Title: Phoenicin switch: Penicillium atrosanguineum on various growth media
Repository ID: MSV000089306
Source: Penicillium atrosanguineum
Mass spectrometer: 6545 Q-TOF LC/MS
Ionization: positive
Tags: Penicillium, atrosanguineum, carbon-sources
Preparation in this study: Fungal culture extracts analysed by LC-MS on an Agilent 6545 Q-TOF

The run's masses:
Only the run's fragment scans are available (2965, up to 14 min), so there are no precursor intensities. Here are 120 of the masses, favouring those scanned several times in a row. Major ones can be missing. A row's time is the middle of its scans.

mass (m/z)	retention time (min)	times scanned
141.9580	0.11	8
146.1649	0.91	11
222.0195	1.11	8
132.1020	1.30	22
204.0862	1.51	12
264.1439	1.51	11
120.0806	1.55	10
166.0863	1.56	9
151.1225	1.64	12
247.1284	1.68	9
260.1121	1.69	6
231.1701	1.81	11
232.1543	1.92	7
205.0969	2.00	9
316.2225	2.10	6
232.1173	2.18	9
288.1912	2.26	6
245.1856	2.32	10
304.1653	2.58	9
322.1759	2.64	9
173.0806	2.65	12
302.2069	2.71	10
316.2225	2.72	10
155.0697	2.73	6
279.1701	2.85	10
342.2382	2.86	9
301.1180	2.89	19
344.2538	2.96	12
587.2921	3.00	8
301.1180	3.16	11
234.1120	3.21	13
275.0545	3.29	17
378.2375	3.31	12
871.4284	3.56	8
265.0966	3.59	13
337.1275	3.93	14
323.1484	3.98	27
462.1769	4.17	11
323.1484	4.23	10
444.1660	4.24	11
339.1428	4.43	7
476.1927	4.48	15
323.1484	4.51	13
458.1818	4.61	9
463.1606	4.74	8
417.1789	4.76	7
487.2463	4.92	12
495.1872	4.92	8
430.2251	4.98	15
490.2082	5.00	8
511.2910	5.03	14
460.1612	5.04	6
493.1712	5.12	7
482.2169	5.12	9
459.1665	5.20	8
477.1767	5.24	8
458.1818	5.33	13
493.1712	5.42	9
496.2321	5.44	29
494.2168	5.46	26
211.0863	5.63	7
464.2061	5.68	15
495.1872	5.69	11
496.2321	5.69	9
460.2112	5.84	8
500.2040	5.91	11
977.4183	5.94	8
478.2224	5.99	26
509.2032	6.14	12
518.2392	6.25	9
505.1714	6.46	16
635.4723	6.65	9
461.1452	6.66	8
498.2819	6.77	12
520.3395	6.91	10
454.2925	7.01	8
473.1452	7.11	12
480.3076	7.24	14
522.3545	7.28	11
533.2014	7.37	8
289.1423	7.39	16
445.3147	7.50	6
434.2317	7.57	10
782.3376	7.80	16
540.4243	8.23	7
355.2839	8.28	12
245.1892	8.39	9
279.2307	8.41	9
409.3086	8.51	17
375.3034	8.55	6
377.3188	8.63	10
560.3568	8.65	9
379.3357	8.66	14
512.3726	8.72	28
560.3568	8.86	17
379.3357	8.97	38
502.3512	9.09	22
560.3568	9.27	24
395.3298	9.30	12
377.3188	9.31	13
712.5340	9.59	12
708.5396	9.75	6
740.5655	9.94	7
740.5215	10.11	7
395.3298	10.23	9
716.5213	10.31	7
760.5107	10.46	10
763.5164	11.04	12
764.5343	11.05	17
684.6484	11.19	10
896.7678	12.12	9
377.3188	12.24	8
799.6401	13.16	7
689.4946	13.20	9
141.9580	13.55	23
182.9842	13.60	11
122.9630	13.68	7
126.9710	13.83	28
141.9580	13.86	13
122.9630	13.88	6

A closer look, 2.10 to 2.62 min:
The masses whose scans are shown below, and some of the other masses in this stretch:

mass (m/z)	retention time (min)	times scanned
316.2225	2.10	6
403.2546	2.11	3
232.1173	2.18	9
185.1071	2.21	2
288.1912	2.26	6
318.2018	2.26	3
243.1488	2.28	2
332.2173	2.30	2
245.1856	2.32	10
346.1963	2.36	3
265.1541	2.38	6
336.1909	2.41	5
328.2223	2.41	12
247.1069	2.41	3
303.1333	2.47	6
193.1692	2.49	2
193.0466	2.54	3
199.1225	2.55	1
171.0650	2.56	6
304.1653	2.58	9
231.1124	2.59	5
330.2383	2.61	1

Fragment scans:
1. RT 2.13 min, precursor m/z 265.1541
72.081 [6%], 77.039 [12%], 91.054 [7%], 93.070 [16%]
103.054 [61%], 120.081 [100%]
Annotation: Tentatively Phenylalanylvaline, CC(C)C(NC(=O)C(N)Cc1ccccc1)C(=O)O or a related isomer (C14H20N2O3, [M+H]+). Confidence 0.65.
Fragment ions:
- 120.081 C8H10N+
- 103.054 C8H7+
- 93.070 C7H9+
- 91.054 C7H7+
- 77.039 C6H5+
- 72.081 C4H10N+

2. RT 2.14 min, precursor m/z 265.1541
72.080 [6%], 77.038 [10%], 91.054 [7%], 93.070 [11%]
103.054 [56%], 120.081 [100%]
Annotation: Tentatively Phenylalanylvaline, CC(C)C(NC(=O)C(N)Cc1ccccc1)C(=O)O or a related isomer (C14H20N2O3, [M+H]+). Confidence 0.65.
Fragment ions:
- 120.081 C8H10N+
- 103.054 C8H7+
- 93.070 C7H9+
- 91.054 C7H7+
- 77.038 C6H5+
- 72.080 C4H10N+

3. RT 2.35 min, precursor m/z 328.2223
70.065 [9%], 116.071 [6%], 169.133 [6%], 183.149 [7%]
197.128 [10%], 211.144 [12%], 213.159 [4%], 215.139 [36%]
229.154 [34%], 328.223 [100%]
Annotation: C16H30N3O4+; most likely C16H29N3O4 as [M+H]+. No structure assigned. Confidence 0.97.
Fragment ions:
- 328.223 C16H30N3O4+ precursor
- 229.154 C11H21N2O3+
- 215.139 C10H19N2O3+
- 213.159 C11H21N2O2+
- 211.144 C11H19N2O2+
- 197.128 C10H17N2O2+
- 183.149 C10H19N2O+
- 169.133 C9H17N2O+
- 116.071 C5H10NO2+
- 70.065 C4H8N+
Structure candidates for C16H29N3O4 [M+H]+, most likely first:
- Ile-Pro-Val, CCC(C)C(N)C(=O)N1CCCC1C(=O)NC(C(=O)O)C(C)C (0.28)
- Leu-Pro-Val, CC(C)CC(N)C(=O)N1CCCC1C(=O)NC(C(=O)O)C(C)C (0.14)
- Diprotin B, CC(C)CC(NC(=O)C1CCCN1C(=O)C(N)C(C)C)C(=O)O (0.08)
- CCC(C)C(NC(=O)C1CCCN1C(=O)C(N)C(C)C)C(=O)O (0.06)
- other (0.44)

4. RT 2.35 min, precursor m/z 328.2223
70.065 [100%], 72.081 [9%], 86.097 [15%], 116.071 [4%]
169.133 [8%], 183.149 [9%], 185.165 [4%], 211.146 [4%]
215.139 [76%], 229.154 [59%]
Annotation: Tentatively Diprotin B, CC(C)CC(NC(=O)C1CCCN1C(=O)C(N)C(C)C)C(=O)O or a related isomer (C16H29N3O4, [M+H]+). Confidence 0.52. Class: Carboxylic acids and derivatives.
Fragment ions:
- 229.154 C11H21N2O3+
- 215.139 C10H19N2O3+
- 183.149 C10H19N2O+
- 169.133 C9H17N2O+
- 86.097 C5H12N+
- 72.081 C4H10N+
- 70.065 C4H8N+
Structure candidates for C16H29N3O4 [M+H]+, most likely first:
- Diprotin B, CC(C)CC(NC(=O)C1CCCN1C(=O)C(N)C(C)C)C(=O)O (0.30)
- CCC(C)C(NC(=O)C1CCCN1C(=O)C(N)C(C)C)C(=O)O (0.11)
- other (0.59)

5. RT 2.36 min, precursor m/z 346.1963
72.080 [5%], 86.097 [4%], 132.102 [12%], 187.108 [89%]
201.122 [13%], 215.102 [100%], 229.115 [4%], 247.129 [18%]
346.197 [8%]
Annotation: C15H28N3O6+; most likely C15H27N3O6 as [M+H]+. No structure assigned. Confidence 0.93.
Fragment ions:
- 346.197 C15H28N3O6+ precursor
- 247.129 C10H19N2O5+
- 215.102 C9H15N2O4+
- 201.122 C9H17N2O3+
- 187.108 C8H15N2O3+
- 132.102 C6H14NO2+
- 86.097 C5H12N+
- 72.080 C4H10N+

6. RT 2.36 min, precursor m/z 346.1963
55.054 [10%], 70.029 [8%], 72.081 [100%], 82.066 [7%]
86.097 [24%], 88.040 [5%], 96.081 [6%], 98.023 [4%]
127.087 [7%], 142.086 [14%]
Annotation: C15H28N3O6+; most likely C15H27N3O6 as [M+H]+. No structure assigned. Confidence 0.93.
Fragment ions:
- 142.086 C7H12NO2+
- 127.087 C6H11N2O+
- 98.023 C4H4NO2+
- 96.081 C6H10N+
- 88.040 C3H6NO2+
- 86.097 C5H12N+
- 82.066 C5H8N+
- 72.081 C4H10N+
- 70.029 C3H4NO+
- 55.054 C4H7+

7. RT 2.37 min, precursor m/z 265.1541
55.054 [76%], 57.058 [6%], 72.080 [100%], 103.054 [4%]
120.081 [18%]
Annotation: Putatively Valylphenylalanine (C14H20N2O3, [M+H]+): CC(C)C(N)C(=O)NC(Cc1ccccc1)C(=O)O.
Fragment ions:
- 120.081 C8H10N+ phenylalanine immonium
- 103.054 C8H7+
- 72.080 C4H10N+ valine immonium
- 55.054 C4H7+

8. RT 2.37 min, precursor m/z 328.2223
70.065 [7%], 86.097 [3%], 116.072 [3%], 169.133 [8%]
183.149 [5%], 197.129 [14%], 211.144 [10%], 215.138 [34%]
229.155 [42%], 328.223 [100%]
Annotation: C16H30N3O4+; most likely C16H29N3O4 as [M+H]+. No structure assigned. Confidence 0.97.
Fragment ions:
- 328.223 C16H30N3O4+ precursor
- 229.155 C11H21N2O3+
- 215.138 C10H19N2O3+
- 211.144 C11H19N2O2+
- 197.129 C10H17N2O2+
- 183.149 C10H19N2O+
- 169.133 C9H17N2O+
- 86.097 C5H12N+
- 70.065 C4H8N+
Structure candidates for C16H29N3O4 [M+H]+, most likely first:
- Ile-Pro-Val, CCC(C)C(N)C(=O)N1CCCC1C(=O)NC(C(=O)O)C(C)C (0.28)
- Leu-Pro-Val, CC(C)CC(N)C(=O)N1CCCC1C(=O)NC(C(=O)O)C(C)C (0.14)
- Diprotin B, CC(C)CC(NC(=O)C1CCCN1C(=O)C(N)C(C)C)C(=O)O (0.08)
- CCC(C)C(NC(=O)C1CCCN1C(=O)C(N)C(C)C)C(=O)O (0.06)
- other (0.44)

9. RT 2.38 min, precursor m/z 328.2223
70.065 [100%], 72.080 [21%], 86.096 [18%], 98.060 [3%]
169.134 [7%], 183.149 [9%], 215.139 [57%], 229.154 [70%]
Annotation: Tentatively Diprotin B, CC(C)CC(NC(=O)C1CCCN1C(=O)C(N)C(C)C)C(=O)O or a related isomer (C16H29N3O4, [M+H]+). Confidence 0.52. Class: Carboxylic acids and derivatives.
Fragment ions:
- 229.154 C11H21N2O3+
- 215.139 C10H19N2O3+
- 183.149 C10H19N2O+
- 169.134 C9H17N2O+
- 86.096 C5H12N+
- 72.080 C4H10N+
- 70.065 C4H8N+
Structure candidates for C16H29N3O4 [M+H]+, most likely first:
- Diprotin B, CC(C)CC(NC(=O)C1CCCN1C(=O)C(N)C(C)C)C(=O)O (0.30)
- CCC(C)C(NC(=O)C1CCCN1C(=O)C(N)C(C)C)C(=O)O (0.11)
- other (0.59)

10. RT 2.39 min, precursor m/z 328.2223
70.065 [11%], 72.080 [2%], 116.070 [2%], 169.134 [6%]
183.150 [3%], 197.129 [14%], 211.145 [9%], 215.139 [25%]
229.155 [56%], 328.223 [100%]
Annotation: Tentatively Diprotin B, CC(C)CC(NC(=O)C1CCCN1C(=O)C(N)C(C)C)C(=O)O or a related isomer (C16H29N3O4, [M+H]+). Confidence 0.52.
Fragment ions:
- 328.223 C16H30N3O4+ precursor
- 229.155 C11H21N2O3+
- 215.139 C10H19N2O3+
- 211.145 C11H19N2O2+
- 197.129 C10H17N2O2+
- 183.150 C10H19N2O+
- 169.134 C9H17N2O+
- 72.080 C4H10N+
- 70.065 C4H8N+
Structure candidates for C16H29N3O4 [M+H]+, most likely first:
- Diprotin B, CC(C)CC(NC(=O)C1CCCN1C(=O)C(N)C(C)C)C(=O)O (0.30)
- CCC(C)C(NC(=O)C1CCCN1C(=O)C(N)C(C)C)C(=O)O (0.11)
- other (0.59)

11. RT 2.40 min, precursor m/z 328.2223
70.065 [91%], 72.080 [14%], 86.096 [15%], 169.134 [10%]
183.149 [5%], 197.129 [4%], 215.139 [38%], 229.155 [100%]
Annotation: Tentatively Diprotin B, CC(C)CC(NC(=O)C1CCCN1C(=O)C(N)C(C)C)C(=O)O or a related isomer (C16H29N3O4, [M+H]+). Confidence 0.52.
Fragment ions:
- 229.155 C11H21N2O3+
- 215.139 C10H19N2O3+
- 197.129 C10H17N2O2+
- 183.149 C10H19N2O+
- 169.134 C9H17N2O+
- 86.096 C5H12N+
- 72.080 C4H10N+
- 70.065 C4H8N+
Structure candidates for C16H29N3O4 [M+H]+, most likely first:
- Diprotin B, CC(C)CC(NC(=O)C1CCCN1C(=O)C(N)C(C)C)C(=O)O (0.30)
- CCC(C)C(NC(=O)C1CCCN1C(=O)C(N)C(C)C)C(=O)O (0.11)
- other (0.59)

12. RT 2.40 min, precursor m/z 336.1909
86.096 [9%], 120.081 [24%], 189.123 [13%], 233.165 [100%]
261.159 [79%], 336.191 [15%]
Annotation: Tentatively Phe-Leu-Gly, CC(C)CC(NC(=O)C(N)Cc1ccccc1)C(=O)NCC(=O)O or a related isomer (C17H25N3O4, [M+H]+). Confidence 0.51.
Fragment ions:
- 336.191 C17H26N3O4+ precursor
- 261.159 C15H21N2O2+
- 233.165 C14H21N2O+
- 189.123 C8H17N2O3+
- 120.081 C8H10N+
- 86.096 C5H12N+
Structure candidates for C17H25N3O4 [M+H]+, most likely first:
- Phe-Leu-Gly, CC(C)CC(NC(=O)C(N)Cc1ccccc1)C(=O)NCC(=O)O (0.13)
- Phe-Ile-Gly, CCC(C)C(NC(=O)C(N)Cc1ccccc1)C(=O)NCC(=O)O (0.08)
- other (0.79)

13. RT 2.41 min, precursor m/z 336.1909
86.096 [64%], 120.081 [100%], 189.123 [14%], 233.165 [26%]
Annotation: C17H26N3O4+; most likely C17H25N3O4 as [M+H]+. No structure assigned. Confidence 0.78.
Fragment ions:
- 233.165 C14H21N2O+
- 189.123 C8H17N2O3+
- 120.081 C8H10N+
- 86.096 C5H12N+
Structure candidates for C17H25N3O4 [M+H]+, most likely first:
- Leu-Phe-Gly, CC(C)CC(N)C(=O)NC(Cc1ccccc1)C(=O)NCC(=O)O (0.35)
- Gly-Leu-Phe, CC(C)CC(NC(=O)CN)C(=O)NC(Cc1ccccc1)C(=O)O (0.08)
- Leu-Gly-Phe, CC(C)CC(N)C(=O)NCC(=O)NC(Cc1ccccc1)C(=O)O (0.08)
- Phe-Leu-Gly, CC(C)CC(NC(=O)C(N)Cc1ccccc1)C(=O)NCC(=O)O (0.07)
- Phe-Ile-Gly, CCC(C)C(NC(=O)C(N)Cc1ccccc1)C(=O)NCC(=O)O (0.06)
- other (0.36)

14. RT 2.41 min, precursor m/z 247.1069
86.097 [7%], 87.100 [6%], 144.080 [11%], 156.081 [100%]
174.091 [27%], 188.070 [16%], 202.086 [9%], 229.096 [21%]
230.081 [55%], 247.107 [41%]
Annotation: C13H15N2O3+; most likely C13H14N2O3 as [M+H]+. No structure assigned. Confidence 0.93.
Fragment ions:
- 247.107 C13H15N2O3+ precursor
- 230.081 C13H12NO3+
- 229.096 C13H13N2O2+
- 202.086 C12H12NO2+
- 188.070 C11H10NO2+
- 174.091 C11H12NO+
- 156.081 C11H10N+
- 144.080 C10H10N+
Structure candidates for C13H14N2O3 [M+H]+, most likely first:
- O=C(O)C1Cc2c([nH]c3ccccc23)C(CO)N1 (0.43)
- 2-amino-5-(1H-indol-3-yl)-4-oxopentanoic acid, NC(CC(=O)Cc1c[nH]c2ccccc12)C(=O)O (0.04)
- other (0.53)

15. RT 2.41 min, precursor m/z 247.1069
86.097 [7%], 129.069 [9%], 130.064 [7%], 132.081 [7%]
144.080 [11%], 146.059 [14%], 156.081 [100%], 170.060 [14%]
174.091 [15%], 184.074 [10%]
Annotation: C13H15N2O3+; most likely C13H14N2O3 as [M+H]+. No structure assigned. Confidence 0.95.
Fragment ions:
- 174.091 C11H12NO+
- 170.060 C11H8NO+
- 156.081 C11H10N+
- 144.080 C10H10N+
- 132.081 C9H10N+
- 130.064 C9H8N+
- 129.069 C10H9+
Structure candidates for C13H14N2O3 [M+H]+, most likely first:
- O=C(O)C1Cc2c([nH]c3ccccc23)C(CO)N1 (0.38)
- 3-(2-acetyl-1H-indol-3-yl)-2-aminopropanoic acid, CC(=O)c1[nH]c2ccccc2c1CC(N)C(=O)O (0.04)
- 3-(3-acetylindol-3-yl)-2-aminopropanoic acid, CC(=O)C1(CC(N)C(=O)O)C=Nc2ccccc21 (0.03)
- other (0.55)

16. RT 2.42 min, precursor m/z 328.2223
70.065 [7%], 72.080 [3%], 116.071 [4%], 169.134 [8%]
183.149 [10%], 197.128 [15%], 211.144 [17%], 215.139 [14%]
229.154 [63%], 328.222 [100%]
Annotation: Tentatively Diprotin B, CC(C)CC(NC(=O)C1CCCN1C(=O)C(N)C(C)C)C(=O)O or a related isomer (C16H29N3O4, [M+H]+). Confidence 0.52.
Fragment ions:
- 328.222 C16H30N3O4+ precursor
- 229.154 C11H21N2O3+
- 215.139 C10H19N2O3+
- 211.144 C11H19N2O2+
- 197.128 C10H17N2O2+
- 183.149 C10H19N2O+
- 169.134 C9H17N2O+
- 116.071 C5H10NO2+
- 72.080 C4H10N+
- 70.065 C4H8N+
Structure candidates for C16H29N3O4 [M+H]+, most likely first:
- Diprotin B, CC(C)CC(NC(=O)C1CCCN1C(=O)C(N)C(C)C)C(=O)O (0.30)
- CCC(C)C(NC(=O)C1CCCN1C(=O)C(N)C(C)C)C(=O)O (0.11)
- other (0.59)

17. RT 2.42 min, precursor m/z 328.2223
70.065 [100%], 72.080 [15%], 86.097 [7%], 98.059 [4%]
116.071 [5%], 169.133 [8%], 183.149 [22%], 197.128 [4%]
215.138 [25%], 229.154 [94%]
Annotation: Tentatively Diprotin B, CC(C)CC(NC(=O)C1CCCN1C(=O)C(N)C(C)C)C(=O)O or a related isomer (C16H29N3O4, [M+H]+). Confidence 0.52.
Fragment ions:
- 229.154 C11H21N2O3+
- 215.138 C10H19N2O3+
- 183.149 C10H19N2O+
- 169.133 C9H17N2O+
- 116.071 C5H10NO2+
- 98.059 C5H8NO+
- 86.097 C5H12N+
- 72.080 C4H10N+
- 70.065 C4H8N+
Structure candidates for C16H29N3O4 [M+H]+, most likely first:
- Diprotin B, CC(C)CC(NC(=O)C1CCCN1C(=O)C(N)C(C)C)C(=O)O (0.30)
- CCC(C)C(NC(=O)C1CCCN1C(=O)C(N)C(C)C)C(=O)O (0.11)
- other (0.59)

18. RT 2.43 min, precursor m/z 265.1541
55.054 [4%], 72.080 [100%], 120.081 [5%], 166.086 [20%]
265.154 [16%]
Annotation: Level 2: Valylphenylalanine | C14H20N2O3 | [M+H]+ | CC(C)C(N)C(=O)NC(Cc1ccccc1)C(=O)O.
Fragment ions:
- 265.154 C14H21N2O3+ precursor
- 166.086 C9H12NO2+
- 120.081 C8H10N+ phenylalanine immonium
- 72.080 C4H10N+ valine immonium
- 55.054 C4H7+

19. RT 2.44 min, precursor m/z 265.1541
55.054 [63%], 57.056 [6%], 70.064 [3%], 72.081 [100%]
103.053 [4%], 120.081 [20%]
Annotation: Valylphenylalanine, C14H20N2O3, [M+H]+, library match (level 2). SMILES CC(C)C(N)C(=O)NC(Cc1ccccc1)C(=O)O.
Fragment ions:
- 120.081 C8H10N+ phenylalanine immonium
- 103.053 C8H7+
- 72.081 C4H10N+ valine immonium
- 55.054 C4H7+

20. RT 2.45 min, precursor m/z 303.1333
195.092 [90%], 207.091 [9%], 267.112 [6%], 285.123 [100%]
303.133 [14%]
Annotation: [M+H]+ of C16H18N2O4; best candidate, uncertain: Aspergillspin B, OCC(O)C(O)CC(O)c1nccc2c1[nH]c1ccccc12. Confidence 0.61.
Fragment ions:
- 303.133 C16H19N2O4+ precursor
- 285.123 C16H17N2O3+
- 267.112 C16H15N2O2+
- 207.091 C14H11N2+
- 195.092 C13H11N2+
Structure candidates for C16H18N2O4 [M+H]+, most likely first:
- Aspergillspin B, OCC(O)C(O)CC(O)c1nccc2c1[nH]c1ccccc12 (0.61)
- other (0.39)

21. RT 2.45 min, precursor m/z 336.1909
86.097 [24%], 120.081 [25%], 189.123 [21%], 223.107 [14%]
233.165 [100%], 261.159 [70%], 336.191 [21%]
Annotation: Tentatively Phe-Leu-Gly, CC(C)CC(NC(=O)C(N)Cc1ccccc1)C(=O)NCC(=O)O or a related isomer (C17H25N3O4, [M+H]+). Confidence 0.51.
Fragment ions:
- 336.191 C17H26N3O4+ precursor
- 261.159 C15H21N2O2+
- 233.165 C14H21N2O+
- 223.107 C11H15N2O3+
- 189.123 C8H17N2O3+
- 120.081 C8H10N+
- 86.097 C5H12N+
Structure candidates for C17H25N3O4 [M+H]+, most likely first:
- Phe-Leu-Gly, CC(C)CC(NC(=O)C(N)Cc1ccccc1)C(=O)NCC(=O)O (0.13)
- Phe-Ile-Gly, CCC(C)C(NC(=O)C(N)Cc1ccccc1)C(=O)NCC(=O)O (0.08)
- other (0.79)

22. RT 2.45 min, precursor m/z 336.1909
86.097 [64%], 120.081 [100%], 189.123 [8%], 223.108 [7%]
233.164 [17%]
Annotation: Tentatively Leu-Phe-Gly, CC(C)CC(N)C(=O)NC(Cc1ccccc1)C(=O)NCC(=O)O or a related isomer (C17H25N3O4, [M+H]+). Confidence 0.52.
Fragment ions:
- 233.164 C14H21N2O+
- 223.108 C11H15N2O3+
- 189.123 C8H17N2O3+
- 120.081 C8H10N+
- 86.097 C5H12N+
Structure candidates for C17H25N3O4 [M+H]+, most likely first:
- Leu-Phe-Gly, CC(C)CC(N)C(=O)NC(Cc1ccccc1)C(=O)NCC(=O)O (0.38)
- Ile-Phe-Gly, CCC(C)C(N)C(=O)NC(Cc1ccccc1)C(=O)NCC(=O)O (0.07)
- other (0.55)

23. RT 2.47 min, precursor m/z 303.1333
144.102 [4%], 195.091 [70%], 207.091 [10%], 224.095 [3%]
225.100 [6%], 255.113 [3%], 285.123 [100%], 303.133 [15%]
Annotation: [M+H]+ of C16H18N2O4; best candidate, uncertain: Aspergillspin B, OCC(O)C(O)CC(O)c1nccc2c1[nH]c1ccccc12. Confidence 0.61.
Fragment ions:
- 303.133 C16H19N2O4+ precursor
- 285.123 C16H17N2O3+
- 207.091 C14H11N2+
- 195.091 C13H11N2+
Structure candidates for C16H18N2O4 [M+H]+, most likely first:
- Aspergillspin B, OCC(O)C(O)CC(O)c1nccc2c1[nH]c1ccccc12 (0.61)
- other (0.39)

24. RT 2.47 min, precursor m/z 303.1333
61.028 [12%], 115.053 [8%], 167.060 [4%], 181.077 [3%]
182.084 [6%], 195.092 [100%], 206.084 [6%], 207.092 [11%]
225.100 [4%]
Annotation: [M+H]+ of C16H18N2O4; best candidate, uncertain: Aspergillspin B, OCC(O)C(O)CC(O)c1nccc2c1[nH]c1ccccc12. A better scan would help confirm this. Confidence 0.54.
Fragment ions:
- 207.092 C14H11N2+
- 195.092 C13H11N2+
- 167.060 C11H7N2+
- 115.053 C9H7+
- 61.028 C2H5O2+
Structure candidates for C16H18N2O4 [M+H]+, most likely first:
- Aspergillspin B, OCC(O)C(O)CC(O)c1nccc2c1[nH]c1ccccc12 (0.54)
- other (0.46)

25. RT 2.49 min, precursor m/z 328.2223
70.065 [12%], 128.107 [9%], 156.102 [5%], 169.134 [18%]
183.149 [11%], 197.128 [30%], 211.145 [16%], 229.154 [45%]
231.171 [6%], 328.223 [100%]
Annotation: Tentatively Diprotin B, CC(C)CC(NC(=O)C1CCCN1C(=O)C(N)C(C)C)C(=O)O or a related isomer (C16H29N3O4, [M+H]+). Confidence 0.52.
Fragment ions:
- 328.223 C16H30N3O4+ precursor
- 229.154 C11H21N2O3+
- 197.128 C10H17N2O2+
- 183.149 C10H19N2O+
- 169.134 C9H17N2O+
- 156.102 C8H14NO2+
- 128.107 C7H14NO+
- 70.065 C4H8N+
Structure candidates for C16H29N3O4 [M+H]+, most likely first:
- Diprotin B, CC(C)CC(NC(=O)C1CCCN1C(=O)C(N)C(C)C)C(=O)O (0.30)
- CCC(C)C(NC(=O)C1CCCN1C(=O)C(N)C(C)C)C(=O)O (0.11)
- other (0.59)

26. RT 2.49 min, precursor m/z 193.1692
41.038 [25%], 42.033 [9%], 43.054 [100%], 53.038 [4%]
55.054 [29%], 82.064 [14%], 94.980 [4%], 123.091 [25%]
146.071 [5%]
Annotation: Best ion formula, uncertain: C12H21N2+. Confidence 0.88.
Fragment ions:
- 123.091 C7H11N2+
- 55.054 C4H7+
- 43.054 C3H7+
- 42.033 C2H4N+
- 41.038 C3H5+

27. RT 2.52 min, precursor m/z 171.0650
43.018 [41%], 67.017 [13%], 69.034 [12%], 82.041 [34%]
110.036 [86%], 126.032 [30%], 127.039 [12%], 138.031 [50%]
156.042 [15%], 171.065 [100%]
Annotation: C8H11O4+; most likely C8H10O4 as [M+H]+. No structure assigned. Confidence 0.99.
Fragment ions:
- 171.065 C8H11O4+ precursor
- 156.042 C7H8O4+•
- 138.031 C7H6O3+•
- 127.039 C6H7O3+
- 126.032 C6H6O3+•
- 110.036 C6H6O2+•
- 69.034 C4H5O+
- 67.017 C4H3O+
- 43.018 C2H3O+
Structure candidates for C8H10O4 [M+H]+, most likely first:
- 2,3-dimethoxy-6-methylpyran-4-one, COc1oc(C)cc(=O)c1OC (0.23)
- 3,5-dimethoxy-2-methylpyran-4-one, COc1coc(C)c(OC)c1=O (0.12)
- COc1c(C)oc(C)c(O)c1=O (in silico) (0.03)
- other (0.62)

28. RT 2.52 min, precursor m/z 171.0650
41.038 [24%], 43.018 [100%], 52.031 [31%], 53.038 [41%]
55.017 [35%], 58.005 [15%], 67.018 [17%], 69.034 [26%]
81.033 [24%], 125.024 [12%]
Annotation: C8H11O4+; most likely C8H10O4 as [M+H]+. No structure assigned. Confidence 0.99.
Fragment ions:
- 125.024 C6H5O3+
- 81.033 C5H5O+
- 69.034 C4H5O+
- 67.018 C4H3O+
- 55.017 C3H3O+
- 53.038 C4H5+
- 43.018 C2H3O+
- 41.038 C3H5+
Structure candidates for C8H10O4 [M+H]+, most likely first:
- 2,3-dimethoxy-6-methylpyran-4-one, COc1oc(C)cc(=O)c1OC (0.23)
- COc1c(CO)oc(C)cc1=O (in silico) (0.04)
- other (0.73)

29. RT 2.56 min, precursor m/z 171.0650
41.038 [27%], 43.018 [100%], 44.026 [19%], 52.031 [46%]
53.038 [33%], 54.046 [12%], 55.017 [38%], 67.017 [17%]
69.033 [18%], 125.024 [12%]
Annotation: C8H11O4+; most likely C8H10O4 as [M+H]+. No structure assigned. Confidence 0.98.
Fragment ions:
- 69.033 C4H5O+
- 67.017 C4H3O+
- 55.017 C3H3O+
- 53.038 C4H5+
- 43.018 C2H3O+
- 41.038 C3H5+
Structure candidates for C8H10O4 [M+H]+, most likely first:
- 2,3-dimethoxy-6-methylpyran-4-one, COc1oc(C)cc(=O)c1OC (0.23)
- COc1c(CO)oc(C)cc1=O (in silico) (0.04)
- other (0.73)

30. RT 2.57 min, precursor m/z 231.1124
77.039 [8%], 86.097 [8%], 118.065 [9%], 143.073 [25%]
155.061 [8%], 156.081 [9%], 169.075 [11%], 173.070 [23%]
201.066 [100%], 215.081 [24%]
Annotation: C13H15N2O2+; most likely C13H14N2O2 as [M+H]+. No structure assigned. Confidence 0.94.
Fragment ions:
- 215.081 C12H11N2O2+
- 201.066 C11H9N2O2+
- 173.070 C10H9N2O+
- 169.075 C11H9N2+
- 156.081 C11H10N+
- 155.061 C10H7N2+
- 143.073 C10H9N+•
- 118.065 C8H8N+
- 77.039 C6H5+

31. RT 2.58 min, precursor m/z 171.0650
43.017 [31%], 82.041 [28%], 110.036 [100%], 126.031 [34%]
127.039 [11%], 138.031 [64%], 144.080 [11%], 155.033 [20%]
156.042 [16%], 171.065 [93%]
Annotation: C8H11O4+; most likely C8H10O4 as [M+H]+. No structure assigned. Confidence 0.97.
Fragment ions:
- 171.065 C8H11O4+ precursor
- 156.042 C7H8O4+•
- 155.033 C7H7O4+
- 138.031 C7H6O3+•
- 127.039 C6H7O3+
- 126.031 C6H6O3+•
- 110.036 C6H6O2+•
- 43.017 C2H3O+
Structure candidates for C8H10O4 [M+H]+, most likely first:
- 2,3-dimethoxy-6-methylpyran-4-one, COc1oc(C)cc(=O)c1OC (0.23)
- 3,5-dimethoxy-2-methylpyran-4-one, COc1coc(C)c(OC)c1=O (0.12)
- COc1c(C)oc(C)c(O)c1=O (in silico) (0.03)
- other (0.62)

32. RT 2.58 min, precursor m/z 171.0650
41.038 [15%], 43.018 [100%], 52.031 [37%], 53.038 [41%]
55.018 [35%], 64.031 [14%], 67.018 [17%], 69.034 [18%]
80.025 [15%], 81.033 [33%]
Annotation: C8H11O4+; most likely C8H10O4 as [M+H]+. No structure assigned. Confidence 0.96.
Fragment ions:
- 81.033 C5H5O+
- 80.025 C5H4O+•
- 69.034 C4H5O+
- 67.018 C4H3O+
- 64.031 C5H4+•
- 55.018 C3H3O+
- 53.038 C4H5+
- 43.018 C2H3O+
- 41.038 C3H5+
Structure candidates for C8H10O4 [M+H]+, most likely first:
- 2,3-dimethoxy-6-methylpyran-4-one, COc1oc(C)cc(=O)c1OC (0.23)
- COc1c(CO)oc(C)cc1=O (in silico) (0.04)
- other (0.73)

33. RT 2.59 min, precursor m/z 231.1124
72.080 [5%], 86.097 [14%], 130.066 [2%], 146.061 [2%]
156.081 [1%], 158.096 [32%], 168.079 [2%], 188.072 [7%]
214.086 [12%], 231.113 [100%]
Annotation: Tentative: Tetrahydroharman-3-carboxylic acid (C13H14N2O2, [M+H]+), CC1NC(C(=O)O)Cc2c1[nH]c1ccccc21, or a close isomer.
Fragment ions:
- 231.113 C13H15N2O2+ precursor
- 214.086 C13H12NO2+
- 158.096 C11H12N+

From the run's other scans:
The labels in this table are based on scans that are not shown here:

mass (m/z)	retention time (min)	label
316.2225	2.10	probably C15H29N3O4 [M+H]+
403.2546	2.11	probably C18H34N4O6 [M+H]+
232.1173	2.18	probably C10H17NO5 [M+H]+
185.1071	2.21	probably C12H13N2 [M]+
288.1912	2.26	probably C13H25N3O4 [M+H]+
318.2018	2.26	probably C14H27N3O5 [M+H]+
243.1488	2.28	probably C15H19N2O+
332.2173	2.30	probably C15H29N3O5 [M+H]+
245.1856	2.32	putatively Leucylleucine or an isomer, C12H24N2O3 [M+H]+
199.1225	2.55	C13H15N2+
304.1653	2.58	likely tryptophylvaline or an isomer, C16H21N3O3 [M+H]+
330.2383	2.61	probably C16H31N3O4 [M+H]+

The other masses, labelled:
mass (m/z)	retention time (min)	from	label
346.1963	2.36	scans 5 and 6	probably C15H27N3O6 [M+H]+
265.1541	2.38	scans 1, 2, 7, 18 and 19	putatively Valylphenylalanine, C14H20N2O3 [M+H]+
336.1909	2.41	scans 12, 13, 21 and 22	tentatively Phe-Leu-Gly or an isomer, C17H25N3O4 [M+H]+
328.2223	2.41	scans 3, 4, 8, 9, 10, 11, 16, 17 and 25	tentatively Diprotin B or an isomer, C16H29N3O4 [M+H]+
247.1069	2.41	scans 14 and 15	probably C13H14N2O3 [M+H]+
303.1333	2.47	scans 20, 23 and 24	tentatively Aspergillspin B, C16H18N2O4 [M+H]+
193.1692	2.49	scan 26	tentatively C12H21N2+
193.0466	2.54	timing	probably [M+Na]+ of the molecule that gives 171.0650 (C8H10O4)
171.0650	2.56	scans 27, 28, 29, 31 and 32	probably C8H10O4 [M+H]+
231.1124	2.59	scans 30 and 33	tentatively Tetrahydroharman-3-carboxylic acid or an isomer, C13H14N2O2 [M+H]+

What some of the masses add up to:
- At 2.56 min, 2 masses probably come from one molecule, C8H10O4: 171.0650 [M+H]+ and 193.0466 [M+Na]+.